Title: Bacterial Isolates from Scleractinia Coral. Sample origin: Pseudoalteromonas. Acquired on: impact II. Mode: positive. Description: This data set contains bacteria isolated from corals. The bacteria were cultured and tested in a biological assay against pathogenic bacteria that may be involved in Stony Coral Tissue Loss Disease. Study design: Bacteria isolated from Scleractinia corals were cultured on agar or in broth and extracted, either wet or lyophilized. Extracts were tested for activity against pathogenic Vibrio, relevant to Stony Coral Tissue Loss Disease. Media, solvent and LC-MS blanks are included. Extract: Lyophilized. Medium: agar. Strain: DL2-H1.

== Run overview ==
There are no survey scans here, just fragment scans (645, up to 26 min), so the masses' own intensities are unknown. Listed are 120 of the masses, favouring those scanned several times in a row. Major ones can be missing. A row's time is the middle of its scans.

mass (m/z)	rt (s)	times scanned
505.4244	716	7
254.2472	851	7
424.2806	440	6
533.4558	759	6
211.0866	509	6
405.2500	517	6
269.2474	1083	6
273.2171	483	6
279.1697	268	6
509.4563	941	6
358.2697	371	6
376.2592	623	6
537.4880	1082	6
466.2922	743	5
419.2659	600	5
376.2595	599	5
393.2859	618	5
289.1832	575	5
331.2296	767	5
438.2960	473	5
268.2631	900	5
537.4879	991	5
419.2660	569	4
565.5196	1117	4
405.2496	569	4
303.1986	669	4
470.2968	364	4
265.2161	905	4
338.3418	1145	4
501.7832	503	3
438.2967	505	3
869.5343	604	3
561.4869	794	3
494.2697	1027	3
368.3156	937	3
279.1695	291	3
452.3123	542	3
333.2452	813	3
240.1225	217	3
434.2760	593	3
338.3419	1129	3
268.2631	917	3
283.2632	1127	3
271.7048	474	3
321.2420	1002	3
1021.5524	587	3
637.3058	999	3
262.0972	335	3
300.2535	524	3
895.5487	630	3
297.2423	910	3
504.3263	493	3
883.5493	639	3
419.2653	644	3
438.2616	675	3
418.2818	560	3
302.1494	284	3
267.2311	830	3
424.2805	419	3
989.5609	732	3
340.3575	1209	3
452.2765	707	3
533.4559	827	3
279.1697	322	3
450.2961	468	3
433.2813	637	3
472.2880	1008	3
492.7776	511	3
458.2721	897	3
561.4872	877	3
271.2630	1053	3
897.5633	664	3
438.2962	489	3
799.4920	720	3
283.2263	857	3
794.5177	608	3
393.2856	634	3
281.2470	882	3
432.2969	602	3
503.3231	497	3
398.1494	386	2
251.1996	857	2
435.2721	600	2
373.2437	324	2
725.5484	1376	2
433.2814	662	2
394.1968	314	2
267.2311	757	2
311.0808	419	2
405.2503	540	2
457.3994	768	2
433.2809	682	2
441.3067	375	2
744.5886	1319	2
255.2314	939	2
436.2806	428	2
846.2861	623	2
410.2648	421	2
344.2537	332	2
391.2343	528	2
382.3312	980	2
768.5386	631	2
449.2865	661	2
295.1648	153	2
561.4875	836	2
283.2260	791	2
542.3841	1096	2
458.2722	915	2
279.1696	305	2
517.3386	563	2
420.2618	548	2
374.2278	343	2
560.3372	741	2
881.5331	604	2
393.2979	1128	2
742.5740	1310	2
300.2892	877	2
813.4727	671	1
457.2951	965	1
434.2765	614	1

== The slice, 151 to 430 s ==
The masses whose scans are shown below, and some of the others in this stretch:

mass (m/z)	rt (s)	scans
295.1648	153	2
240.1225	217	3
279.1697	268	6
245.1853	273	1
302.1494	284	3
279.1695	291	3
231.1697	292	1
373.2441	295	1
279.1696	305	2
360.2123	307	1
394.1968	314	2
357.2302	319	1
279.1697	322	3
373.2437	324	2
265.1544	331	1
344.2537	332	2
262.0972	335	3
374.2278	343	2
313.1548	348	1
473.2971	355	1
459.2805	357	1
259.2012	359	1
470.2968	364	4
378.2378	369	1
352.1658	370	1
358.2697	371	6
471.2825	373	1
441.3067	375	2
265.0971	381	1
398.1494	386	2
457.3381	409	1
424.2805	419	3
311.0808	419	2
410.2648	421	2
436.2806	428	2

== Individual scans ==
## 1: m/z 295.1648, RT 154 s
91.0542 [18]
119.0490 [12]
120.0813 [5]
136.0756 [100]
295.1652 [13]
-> [M+H]+ of C15H22N2O4: H-Tyr-Leu-OH, CC(C)CC(NC(=O)C(N)Cc1ccc(O)cc1)C(=O)O, or an isomer much like it. Class: Carboxylic acids and derivatives.
Candidates for C15H22N2O4 [M+H]+, with the chance of each:
- H-Tyr-Leu-OH, CC(C)CC(NC(=O)C(N)Cc1ccc(O)cc1)C(=O)O 0.40
- H-Tyr-Ile-OH, CCC(C)C(NC(=O)C(N)Cc1ccc(O)cc1)C(=O)O 0.09
- none of these 0.51
Peak formulas, by exact mass:
- m/z 295.1652 C15H23N2O4+ precursor
- m/z 136.0756 C8H10NO+
- m/z 120.0813 C8H10N+
- m/z 119.0490 C8H7O+
- m/z 91.0542 C7H7+

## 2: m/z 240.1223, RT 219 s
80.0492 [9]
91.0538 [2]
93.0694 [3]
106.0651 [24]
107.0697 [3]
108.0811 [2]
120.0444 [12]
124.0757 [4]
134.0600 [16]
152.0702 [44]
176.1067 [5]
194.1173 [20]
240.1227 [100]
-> C12H18NO4+; most likely C12H17NO4 as [M+H]+. No structure assigned.
Candidates for C12H17NO4 [M+H]+, with the chance of each:
- CC1=C(C(=O)O)C(C(C)C)C(C(=O)O)=C(C)N1 0.16
- CCCC1C(C(=O)O)=C(C)NC(C)=C1C(=O)O 0.10
- none of these 0.74
Peak formulas, by exact mass:
- m/z 240.1227 C12H18NO4+ precursor
- m/z 194.1173 C11H16NO2+ loss of CH2O2
- m/z 176.1067 C11H14NO+ loss of CH2O2 + H2O
- m/z 152.0702 C8H10NO2+ loss of C4H8O2
- m/z 134.0600 C8H8NO+
- m/z 124.0757 C7H10NO+
- m/z 120.0444 C7H6NO+
- m/z 108.0811 C7H10N+
- m/z 106.0651 C7H8N+
- m/z 93.0694 C7H9+
- m/z 91.0538 C7H7+
- m/z 80.0492 C5H6N+

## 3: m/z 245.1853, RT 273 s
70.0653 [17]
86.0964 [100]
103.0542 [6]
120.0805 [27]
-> C12H25N2O3+; most likely C12H24N2O3 as [M+H]+. No structure assigned.
Peak formulas, by exact mass:
- m/z 120.0805 C8H10N+
- m/z 103.0542 C8H7+
- m/z 86.0964 C5H12N+
- m/z 70.0653 C4H8N+

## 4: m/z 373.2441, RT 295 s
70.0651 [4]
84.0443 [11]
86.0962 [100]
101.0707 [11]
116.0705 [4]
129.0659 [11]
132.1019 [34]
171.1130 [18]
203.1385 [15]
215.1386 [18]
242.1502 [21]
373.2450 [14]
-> C17H33N4O5+; most likely C17H32N4O5 as [M+H]+. No structure assigned.
Peak formulas, by exact mass:
- m/z 373.2450 C17H33N4O5+ precursor
- m/z 242.1502 C11H20N3O3+
- m/z 215.1386 C10H19N2O3+
- m/z 203.1385 C9H19N2O3+
- m/z 171.1130 C8H15N2O2+
- m/z 132.1019 C6H14NO2+
- m/z 129.0659 C5H9N2O2+
- m/z 101.0707 C4H9N2O+
- m/z 86.0962 C5H12N+
- m/z 84.0443 C4H6NO+
- m/z 70.0651 C4H8N+

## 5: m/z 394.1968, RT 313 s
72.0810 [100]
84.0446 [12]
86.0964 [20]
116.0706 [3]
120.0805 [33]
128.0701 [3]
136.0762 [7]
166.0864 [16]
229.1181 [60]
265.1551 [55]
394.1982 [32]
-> C19H28N3O6+; most likely C19H27N3O6 as [M+H]+. No structure assigned. Class: Carboxylic acids and derivatives.
Candidates for C19H27N3O6 [M+H]+, with the chance of each:
- CC(C)C(NC(=O)CCC(N)C(=O)O)C(=O)NC(Cc1ccccc1)C(=O)O (in silico) 0.13
- Glu-Val-Phe, CC(C)C(NC(=O)C(N)CCC(=O)O)C(=O)NC(Cc1ccccc1)C(=O)O 0.05
- CCCC(NC(=O)CCC(N)C(=O)O)C(=O)NC(Cc1ccccc1)C(=O)O (in silico) 0.03
- none of these 0.79
Peak formulas, by exact mass:
- m/z 394.1982 C19H28N3O6+ precursor
- m/z 265.1551 C14H21N2O3+
- m/z 229.1181 C10H17N2O4+
- m/z 166.0864 C9H12NO2+
- m/z 136.0762 C8H10NO+
- m/z 120.0805 C8H10N+
- m/z 86.0964 C5H12N+
- m/z 84.0446 C4H6NO+
- m/z 72.0810 C4H10N+

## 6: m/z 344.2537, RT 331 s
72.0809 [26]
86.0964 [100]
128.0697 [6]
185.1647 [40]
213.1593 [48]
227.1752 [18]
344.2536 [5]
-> C17H34N3O4+; most likely C17H33N3O4 as [M+H]+. No structure assigned.
Candidates for C17H33N3O4 [M+H]+, with the chance of each:
- Val-Ile-Ile, CCC(C)C(NC(=O)C(NC(=O)C(N)C(C)C)C(C)CC)C(=O)O 0.06
- Val-Ile-Leu, CCC(C)C(NC(=O)C(N)C(C)C)C(=O)NC(CC(C)C)C(=O)O 0.04
- Val-Leu-Ile, CCC(C)C(NC(=O)C(CC(C)C)NC(=O)C(N)C(C)C)C(=O)O 0.03
- none of these 0.87
Peak formulas, by exact mass:
- m/z 344.2536 C17H34N3O4+ precursor
- m/z 227.1752 C12H23N2O2+
- m/z 213.1593 C11H21N2O2+
- m/z 185.1647 C10H21N2O+
- m/z 128.0697 C6H10NO2+
- m/z 86.0964 C5H12N+
- m/z 72.0809 C4H10N+

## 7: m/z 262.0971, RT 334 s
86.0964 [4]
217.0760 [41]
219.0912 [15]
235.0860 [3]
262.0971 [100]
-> [M+H]+ of C16H11N3O; best candidate, uncertain: 10H-indolo[3,2-b]quinoline-11-carboxamide, NC(=O)c1c2ccccc2nc2c1[nH]c1ccccc12.
Candidates for C16H11N3O [M+H]+, with the chance of each:
- 10H-indolo[3,2-b]quinoline-11-carboxamide, NC(=O)c1c2ccccc2nc2c1[nH]c1ccccc12 0.64
- none of these 0.36
Peak formulas, by exact mass:
- m/z 262.0971 C16H12N3O+ precursor
- m/z 235.0860 C15H11N2O+ loss of HCN
- m/z 219.0912 C15H11N2+ loss of HNCO
- m/z 217.0760 C15H9N2+ loss of CH3NO

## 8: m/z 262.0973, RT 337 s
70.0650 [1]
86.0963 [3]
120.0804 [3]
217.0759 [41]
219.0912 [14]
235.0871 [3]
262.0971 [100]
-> [M+H]+ of C16H11N3O; best candidate, uncertain: 10H-indolo[3,2-b]quinoline-11-carboxamide, NC(=O)c1c2ccccc2nc2c1[nH]c1ccccc12.
Candidates for C16H11N3O [M+H]+, with the chance of each:
- 10H-indolo[3,2-b]quinoline-11-carboxamide, NC(=O)c1c2ccccc2nc2c1[nH]c1ccccc12 0.64
- none of these 0.36
Peak formulas, by exact mass:
- m/z 262.0971 C16H12N3O+ precursor
- m/z 235.0871 C15H11N2O+ loss of HCN
- m/z 219.0912 C15H11N2+ loss of HNCO
- m/z 217.0759 C15H9N2+ loss of CH3NO

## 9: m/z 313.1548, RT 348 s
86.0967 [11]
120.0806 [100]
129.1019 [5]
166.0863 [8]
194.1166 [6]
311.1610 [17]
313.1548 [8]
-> [M+H]+ of C18H20N2O3: Phe-Phe, NC(Cc1ccccc1)C(=O)NC(Cc1ccccc1)C(=O)O, or an isomer much like it.
Peak formulas, by exact mass:
- m/z 313.1548 C18H21N2O3+ precursor
- m/z 194.1166 C11H16NO2+
- m/z 166.0863 C9H12NO2+
- m/z 129.1019 C6H13N2O+
- m/z 120.0806 C8H10N+
- m/z 86.0967 C5H12N+

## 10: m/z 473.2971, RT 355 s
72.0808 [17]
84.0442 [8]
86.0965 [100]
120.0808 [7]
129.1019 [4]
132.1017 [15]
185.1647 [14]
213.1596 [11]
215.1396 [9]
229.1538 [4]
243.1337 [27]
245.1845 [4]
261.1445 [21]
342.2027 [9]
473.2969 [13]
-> C22H41N4O7+; most likely C22H40N4O7 as [M+H]+. No structure assigned.
Peak formulas, by exact mass:
- m/z 473.2969 C22H41N4O7+ precursor
- m/z 342.2027 C16H28N3O5+
- m/z 261.1445 C11H21N2O5+
- m/z 245.1845 C12H25N2O3+
- m/z 243.1337 C11H19N2O4+
- m/z 229.1538 C11H21N2O3+
- m/z 215.1396 C10H19N2O3+
- m/z 213.1596 C11H21N2O2+
- m/z 185.1647 C10H21N2O+
- m/z 132.1017 C6H14NO2+
- m/z 120.0808 C8H10N+
- m/z 86.0965 C5H12N+
- m/z 84.0442 C4H6NO+
- m/z 72.0808 C4H10N+

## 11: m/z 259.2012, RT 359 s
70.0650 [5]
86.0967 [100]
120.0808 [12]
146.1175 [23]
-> C13H27N2O3+; most likely C13H26N2O3 as [M+H]+. No structure assigned.
Candidates for C13H26N2O3 [M+H]+, with the chance of each:
- Leu-leu-ome, COC(=O)C(CC(C)C)NC(=O)C(N)CC(C)C 0.10
- none of these 0.90
Peak formulas, by exact mass:
- m/z 146.1175 C7H16NO2+
- m/z 120.0808 C8H10N+
- m/z 86.0967 C5H12N+
- m/z 70.0650 C4H8N+

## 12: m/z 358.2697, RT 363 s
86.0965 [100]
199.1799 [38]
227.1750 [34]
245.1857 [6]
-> C18H36N3O4+; most likely C18H35N3O4 as [M+H]+. No structure assigned.
Candidates for C18H35N3O4 [M+H]+, with the chance of each:
- Leu-leu-leu, CC(C)CC(N)C(=O)NC(CC(C)C)C(=O)NC(CC(C)C)C(=O)O 0.15
- Ile-Ile-Ile, CCC(C)C(N)C(=O)NC(C(=O)NC(C(=O)O)C(C)CC)C(C)CC 0.04
- none of these 0.81
Peak formulas, by exact mass:
- m/z 245.1857 C12H25N2O3+
- m/z 227.1750 C12H23N2O2+
- m/z 199.1799 C11H23N2O+
- m/z 86.0965 C5H12N+

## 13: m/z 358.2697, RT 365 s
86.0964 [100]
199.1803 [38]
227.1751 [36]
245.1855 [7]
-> C18H36N3O4+; most likely C18H35N3O4 as [M+H]+. No structure assigned.
Candidates for C18H35N3O4 [M+H]+, with the chance of each:
- Leu-leu-leu, CC(C)CC(N)C(=O)NC(CC(C)C)C(=O)NC(CC(C)C)C(=O)O 0.15
- Ile-Ile-Ile, CCC(C)C(N)C(=O)NC(C(=O)NC(C(=O)O)C(C)CC)C(C)CC 0.04
- none of these 0.81
Peak formulas, by exact mass:
- m/z 245.1855 C12H25N2O3+
- m/z 227.1751 C12H23N2O2+
- m/z 199.1803 C11H23N2O+
- m/z 86.0964 C5H12N+

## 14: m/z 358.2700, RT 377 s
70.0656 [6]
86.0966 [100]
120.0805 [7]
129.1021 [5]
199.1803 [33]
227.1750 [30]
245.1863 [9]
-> C18H36N3O4+; most likely C18H35N3O4 as [M+H]+. No structure assigned.
Candidates for C18H35N3O4 [M+H]+, with the chance of each:
- Leu-leu-leu, CC(C)CC(N)C(=O)NC(CC(C)C)C(=O)NC(CC(C)C)C(=O)O 0.15
- Ile-Ile-Ile, CCC(C)C(N)C(=O)NC(C(=O)NC(C(=O)O)C(C)CC)C(C)CC 0.04
- none of these 0.81
Peak formulas, by exact mass:
- m/z 245.1863 C12H25N2O3+
- m/z 227.1750 C12H23N2O2+
- m/z 199.1803 C11H23N2O+
- m/z 129.1021 C6H13N2O+
- m/z 120.0805 C8H10N+
- m/z 86.0966 C5H12N+
- m/z 70.0656 C4H8N+

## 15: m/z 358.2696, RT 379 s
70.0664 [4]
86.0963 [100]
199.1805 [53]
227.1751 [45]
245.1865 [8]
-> C18H36N3O4+; most likely C18H35N3O4 as [M+H]+. No structure assigned.
Candidates for C18H35N3O4 [M+H]+, with the chance of each:
- Leu-leu-leu, CC(C)CC(N)C(=O)NC(CC(C)C)C(=O)NC(CC(C)C)C(=O)O 0.15
- Ile-Ile-Ile, CCC(C)C(N)C(=O)NC(C(=O)NC(C(=O)O)C(C)CC)C(C)CC 0.04
- none of these 0.81
Peak formulas, by exact mass:
- m/z 245.1865 C12H25N2O3+
- m/z 227.1751 C12H23N2O2+
- m/z 199.1805 C11H23N2O+
- m/z 86.0963 C5H12N+

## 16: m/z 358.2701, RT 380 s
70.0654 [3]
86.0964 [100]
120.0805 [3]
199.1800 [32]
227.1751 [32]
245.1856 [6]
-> C18H36N3O4+; most likely C18H35N3O4 as [M+H]+. No structure assigned.
Candidates for C18H35N3O4 [M+H]+, with the chance of each:
- Leu-leu-leu, CC(C)CC(N)C(=O)NC(CC(C)C)C(=O)NC(CC(C)C)C(=O)O 0.15
- Ile-Ile-Ile, CCC(C)C(N)C(=O)NC(C(=O)NC(C(=O)O)C(C)CC)C(C)CC 0.04
- none of these 0.81
Peak formulas, by exact mass:
- m/z 245.1856 C12H25N2O3+
- m/z 227.1751 C12H23N2O2+
- m/z 199.1800 C11H23N2O+
- m/z 86.0964 C5H12N+

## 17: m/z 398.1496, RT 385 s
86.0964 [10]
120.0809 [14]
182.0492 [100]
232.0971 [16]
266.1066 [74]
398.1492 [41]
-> [M+H]+ of C16H23N5O5S; best candidate, uncertain: 2-Methylthioribosyl-trans-zeatin, CSc1nc(NCC=C(C)CO)c2ncn(C3OC(CO)C(O)C3O)c2n1.
Candidates for C16H23N5O5S [M+H]+, with the chance of each:
- 2-Methylthioribosyl-trans-zeatin, CSc1nc(NCC=C(C)CO)c2ncn(C3OC(CO)C(O)C3O)c2n1 0.68
- none of these 0.32
Peak formulas, by exact mass:
- m/z 398.1492 C16H24N5O5S+ precursor
- m/z 266.1066 C11H16N5OS+
- m/z 232.0971 C13H14NO3+
- m/z 120.0809 C8H10N+
- m/z 86.0964 C5H12N+

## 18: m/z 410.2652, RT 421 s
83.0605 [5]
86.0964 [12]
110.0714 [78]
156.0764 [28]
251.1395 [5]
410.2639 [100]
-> Best ion formula, uncertain: C21H36N3O5+.
Candidates for C21H35N3O5 [M+H]+, with the chance of each:
- O=C(O)CCCCCCCCCCCCCC(=O)NC(Cc1cnc[nH]1)C(=O)O (in silico) 0.11
- none of these 0.89
Peak formulas, by exact mass:
- m/z 410.2639 C21H36N3O5+ precursor
- m/z 251.1395 C13H19N2O3+
- m/z 156.0764 C6H10N3O2+
- m/z 110.0714 C5H8N3+
- m/z 86.0964 C5H12N+
- m/z 83.0605 C4H7N2+

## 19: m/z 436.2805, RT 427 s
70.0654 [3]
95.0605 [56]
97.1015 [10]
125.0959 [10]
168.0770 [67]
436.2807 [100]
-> Fragments with one fitting formula: 97.1015 C7H13+, 95.0605 C5H7N2+. Ranked ion formulas (unconfirmed): C23H38N3O5+ 0.42.

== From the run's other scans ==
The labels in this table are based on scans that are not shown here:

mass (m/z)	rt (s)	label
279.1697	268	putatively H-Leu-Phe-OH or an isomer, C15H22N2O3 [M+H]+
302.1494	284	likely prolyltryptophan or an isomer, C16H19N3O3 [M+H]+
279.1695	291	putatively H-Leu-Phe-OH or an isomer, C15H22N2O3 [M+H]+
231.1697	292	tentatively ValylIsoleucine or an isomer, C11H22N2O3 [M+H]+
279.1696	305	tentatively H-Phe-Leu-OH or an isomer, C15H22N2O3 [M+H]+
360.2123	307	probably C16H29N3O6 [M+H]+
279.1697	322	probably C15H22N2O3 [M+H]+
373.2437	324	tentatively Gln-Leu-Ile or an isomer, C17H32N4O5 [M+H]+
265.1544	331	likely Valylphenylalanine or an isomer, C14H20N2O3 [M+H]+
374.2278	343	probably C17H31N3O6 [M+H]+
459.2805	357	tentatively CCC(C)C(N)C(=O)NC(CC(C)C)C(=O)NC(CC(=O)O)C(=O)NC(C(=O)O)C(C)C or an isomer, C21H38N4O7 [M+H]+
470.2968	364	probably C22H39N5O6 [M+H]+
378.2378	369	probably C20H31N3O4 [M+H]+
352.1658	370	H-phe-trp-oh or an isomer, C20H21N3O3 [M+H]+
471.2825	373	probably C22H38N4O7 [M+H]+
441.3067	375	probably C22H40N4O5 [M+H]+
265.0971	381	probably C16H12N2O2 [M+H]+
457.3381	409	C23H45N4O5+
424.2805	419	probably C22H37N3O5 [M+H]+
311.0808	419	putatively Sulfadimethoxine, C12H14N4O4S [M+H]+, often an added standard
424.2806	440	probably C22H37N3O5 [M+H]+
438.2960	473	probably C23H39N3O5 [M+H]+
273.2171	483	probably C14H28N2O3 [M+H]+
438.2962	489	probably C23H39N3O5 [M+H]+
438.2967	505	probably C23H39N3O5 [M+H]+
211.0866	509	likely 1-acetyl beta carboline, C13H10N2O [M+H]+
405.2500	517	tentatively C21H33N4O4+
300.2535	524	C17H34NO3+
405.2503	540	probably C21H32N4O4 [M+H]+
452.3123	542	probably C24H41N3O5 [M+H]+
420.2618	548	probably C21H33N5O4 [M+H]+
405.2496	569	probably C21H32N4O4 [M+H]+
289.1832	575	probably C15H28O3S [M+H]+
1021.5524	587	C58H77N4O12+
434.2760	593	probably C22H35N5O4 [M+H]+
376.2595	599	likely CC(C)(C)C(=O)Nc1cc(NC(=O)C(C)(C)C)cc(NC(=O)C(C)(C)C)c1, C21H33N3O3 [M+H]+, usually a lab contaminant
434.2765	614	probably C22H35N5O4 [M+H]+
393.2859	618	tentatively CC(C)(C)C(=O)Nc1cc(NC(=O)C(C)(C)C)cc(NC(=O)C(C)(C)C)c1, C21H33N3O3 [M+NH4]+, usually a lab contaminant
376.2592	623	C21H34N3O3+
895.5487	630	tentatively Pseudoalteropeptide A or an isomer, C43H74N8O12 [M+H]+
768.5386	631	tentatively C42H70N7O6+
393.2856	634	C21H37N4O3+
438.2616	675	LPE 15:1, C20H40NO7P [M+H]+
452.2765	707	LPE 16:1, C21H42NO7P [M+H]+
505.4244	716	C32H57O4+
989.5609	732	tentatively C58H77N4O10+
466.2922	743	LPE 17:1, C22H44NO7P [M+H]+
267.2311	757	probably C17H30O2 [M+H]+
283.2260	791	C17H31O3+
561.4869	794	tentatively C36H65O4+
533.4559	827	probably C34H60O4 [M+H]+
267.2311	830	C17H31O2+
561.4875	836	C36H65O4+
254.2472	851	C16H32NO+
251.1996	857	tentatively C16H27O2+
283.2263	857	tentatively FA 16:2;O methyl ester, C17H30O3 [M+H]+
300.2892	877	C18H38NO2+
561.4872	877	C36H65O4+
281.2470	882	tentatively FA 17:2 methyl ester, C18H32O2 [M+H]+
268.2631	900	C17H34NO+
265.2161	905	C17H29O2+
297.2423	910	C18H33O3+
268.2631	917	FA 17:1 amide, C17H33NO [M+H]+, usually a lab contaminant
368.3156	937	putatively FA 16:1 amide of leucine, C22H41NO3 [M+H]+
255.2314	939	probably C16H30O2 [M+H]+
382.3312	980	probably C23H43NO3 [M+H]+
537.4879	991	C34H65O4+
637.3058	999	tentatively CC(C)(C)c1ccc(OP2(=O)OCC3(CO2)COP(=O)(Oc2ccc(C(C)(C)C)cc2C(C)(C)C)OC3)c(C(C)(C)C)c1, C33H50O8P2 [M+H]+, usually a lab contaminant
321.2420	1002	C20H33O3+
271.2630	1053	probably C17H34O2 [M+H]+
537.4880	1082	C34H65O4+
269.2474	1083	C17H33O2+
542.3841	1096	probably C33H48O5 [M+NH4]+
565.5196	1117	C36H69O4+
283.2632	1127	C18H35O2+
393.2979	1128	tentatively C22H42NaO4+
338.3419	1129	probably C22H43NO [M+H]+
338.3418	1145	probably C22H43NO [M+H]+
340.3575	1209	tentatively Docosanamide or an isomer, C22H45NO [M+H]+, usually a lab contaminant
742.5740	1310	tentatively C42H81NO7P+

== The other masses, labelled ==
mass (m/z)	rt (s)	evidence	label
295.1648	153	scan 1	H-Tyr-Leu-OH or an isomer, C15H22N2O4 [M+H]+
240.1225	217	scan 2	probably C12H17NO4 [M+H]+
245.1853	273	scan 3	probably C12H24N2O3 [M+H]+
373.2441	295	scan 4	probably C17H32N4O5 [M+H]+
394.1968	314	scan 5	probably C19H27N3O6 [M+H]+
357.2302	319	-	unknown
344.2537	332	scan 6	probably C17H33N3O4 [M+H]+
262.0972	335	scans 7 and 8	tentatively 10H-indolo[3,2-b]quinoline-11-carboxamide, C16H11N3O [M+H]+
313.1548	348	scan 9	Phe-Phe or an isomer, C18H20N2O3 [M+H]+
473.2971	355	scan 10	probably C22H40N4O7 [M+H]+
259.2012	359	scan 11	probably C13H26N2O3 [M+H]+
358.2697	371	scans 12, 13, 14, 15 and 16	probably C18H35N3O4 [M+H]+
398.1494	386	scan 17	tentatively 2-Methylthioribosyl-trans-zeatin, C16H23N5O5S [M+H]+
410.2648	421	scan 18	tentatively C21H36N3O5+
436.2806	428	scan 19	unknown
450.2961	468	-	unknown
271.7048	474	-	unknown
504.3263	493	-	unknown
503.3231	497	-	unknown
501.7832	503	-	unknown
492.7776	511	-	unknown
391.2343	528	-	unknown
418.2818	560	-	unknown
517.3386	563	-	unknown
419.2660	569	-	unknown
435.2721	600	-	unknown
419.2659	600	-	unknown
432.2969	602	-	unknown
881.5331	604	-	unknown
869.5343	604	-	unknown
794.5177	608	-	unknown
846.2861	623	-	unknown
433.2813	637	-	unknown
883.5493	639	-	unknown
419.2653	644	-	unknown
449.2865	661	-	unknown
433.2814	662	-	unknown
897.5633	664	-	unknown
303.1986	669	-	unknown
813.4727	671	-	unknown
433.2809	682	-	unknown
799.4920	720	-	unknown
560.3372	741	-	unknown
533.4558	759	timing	probably [2M+H]+ of the molecule that gives 267.2311 (C17H30O2)
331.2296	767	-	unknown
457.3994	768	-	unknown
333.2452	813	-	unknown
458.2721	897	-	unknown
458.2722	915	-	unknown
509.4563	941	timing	probably [2M+H]+ of the molecule that gives 255.2314 (C16H30O2)
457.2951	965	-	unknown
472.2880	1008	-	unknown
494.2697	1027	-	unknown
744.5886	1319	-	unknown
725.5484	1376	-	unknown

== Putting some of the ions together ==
- At 757 s, 2 masses probably come from one molecule, C17H30O2: 267.2311 [M+H]+ and 533.4558 [2M+H]+.
- At 939 s, 2 masses probably come from one molecule, C16H30O2: 255.2314 [M+H]+ and 509.4563 [2M+H]+.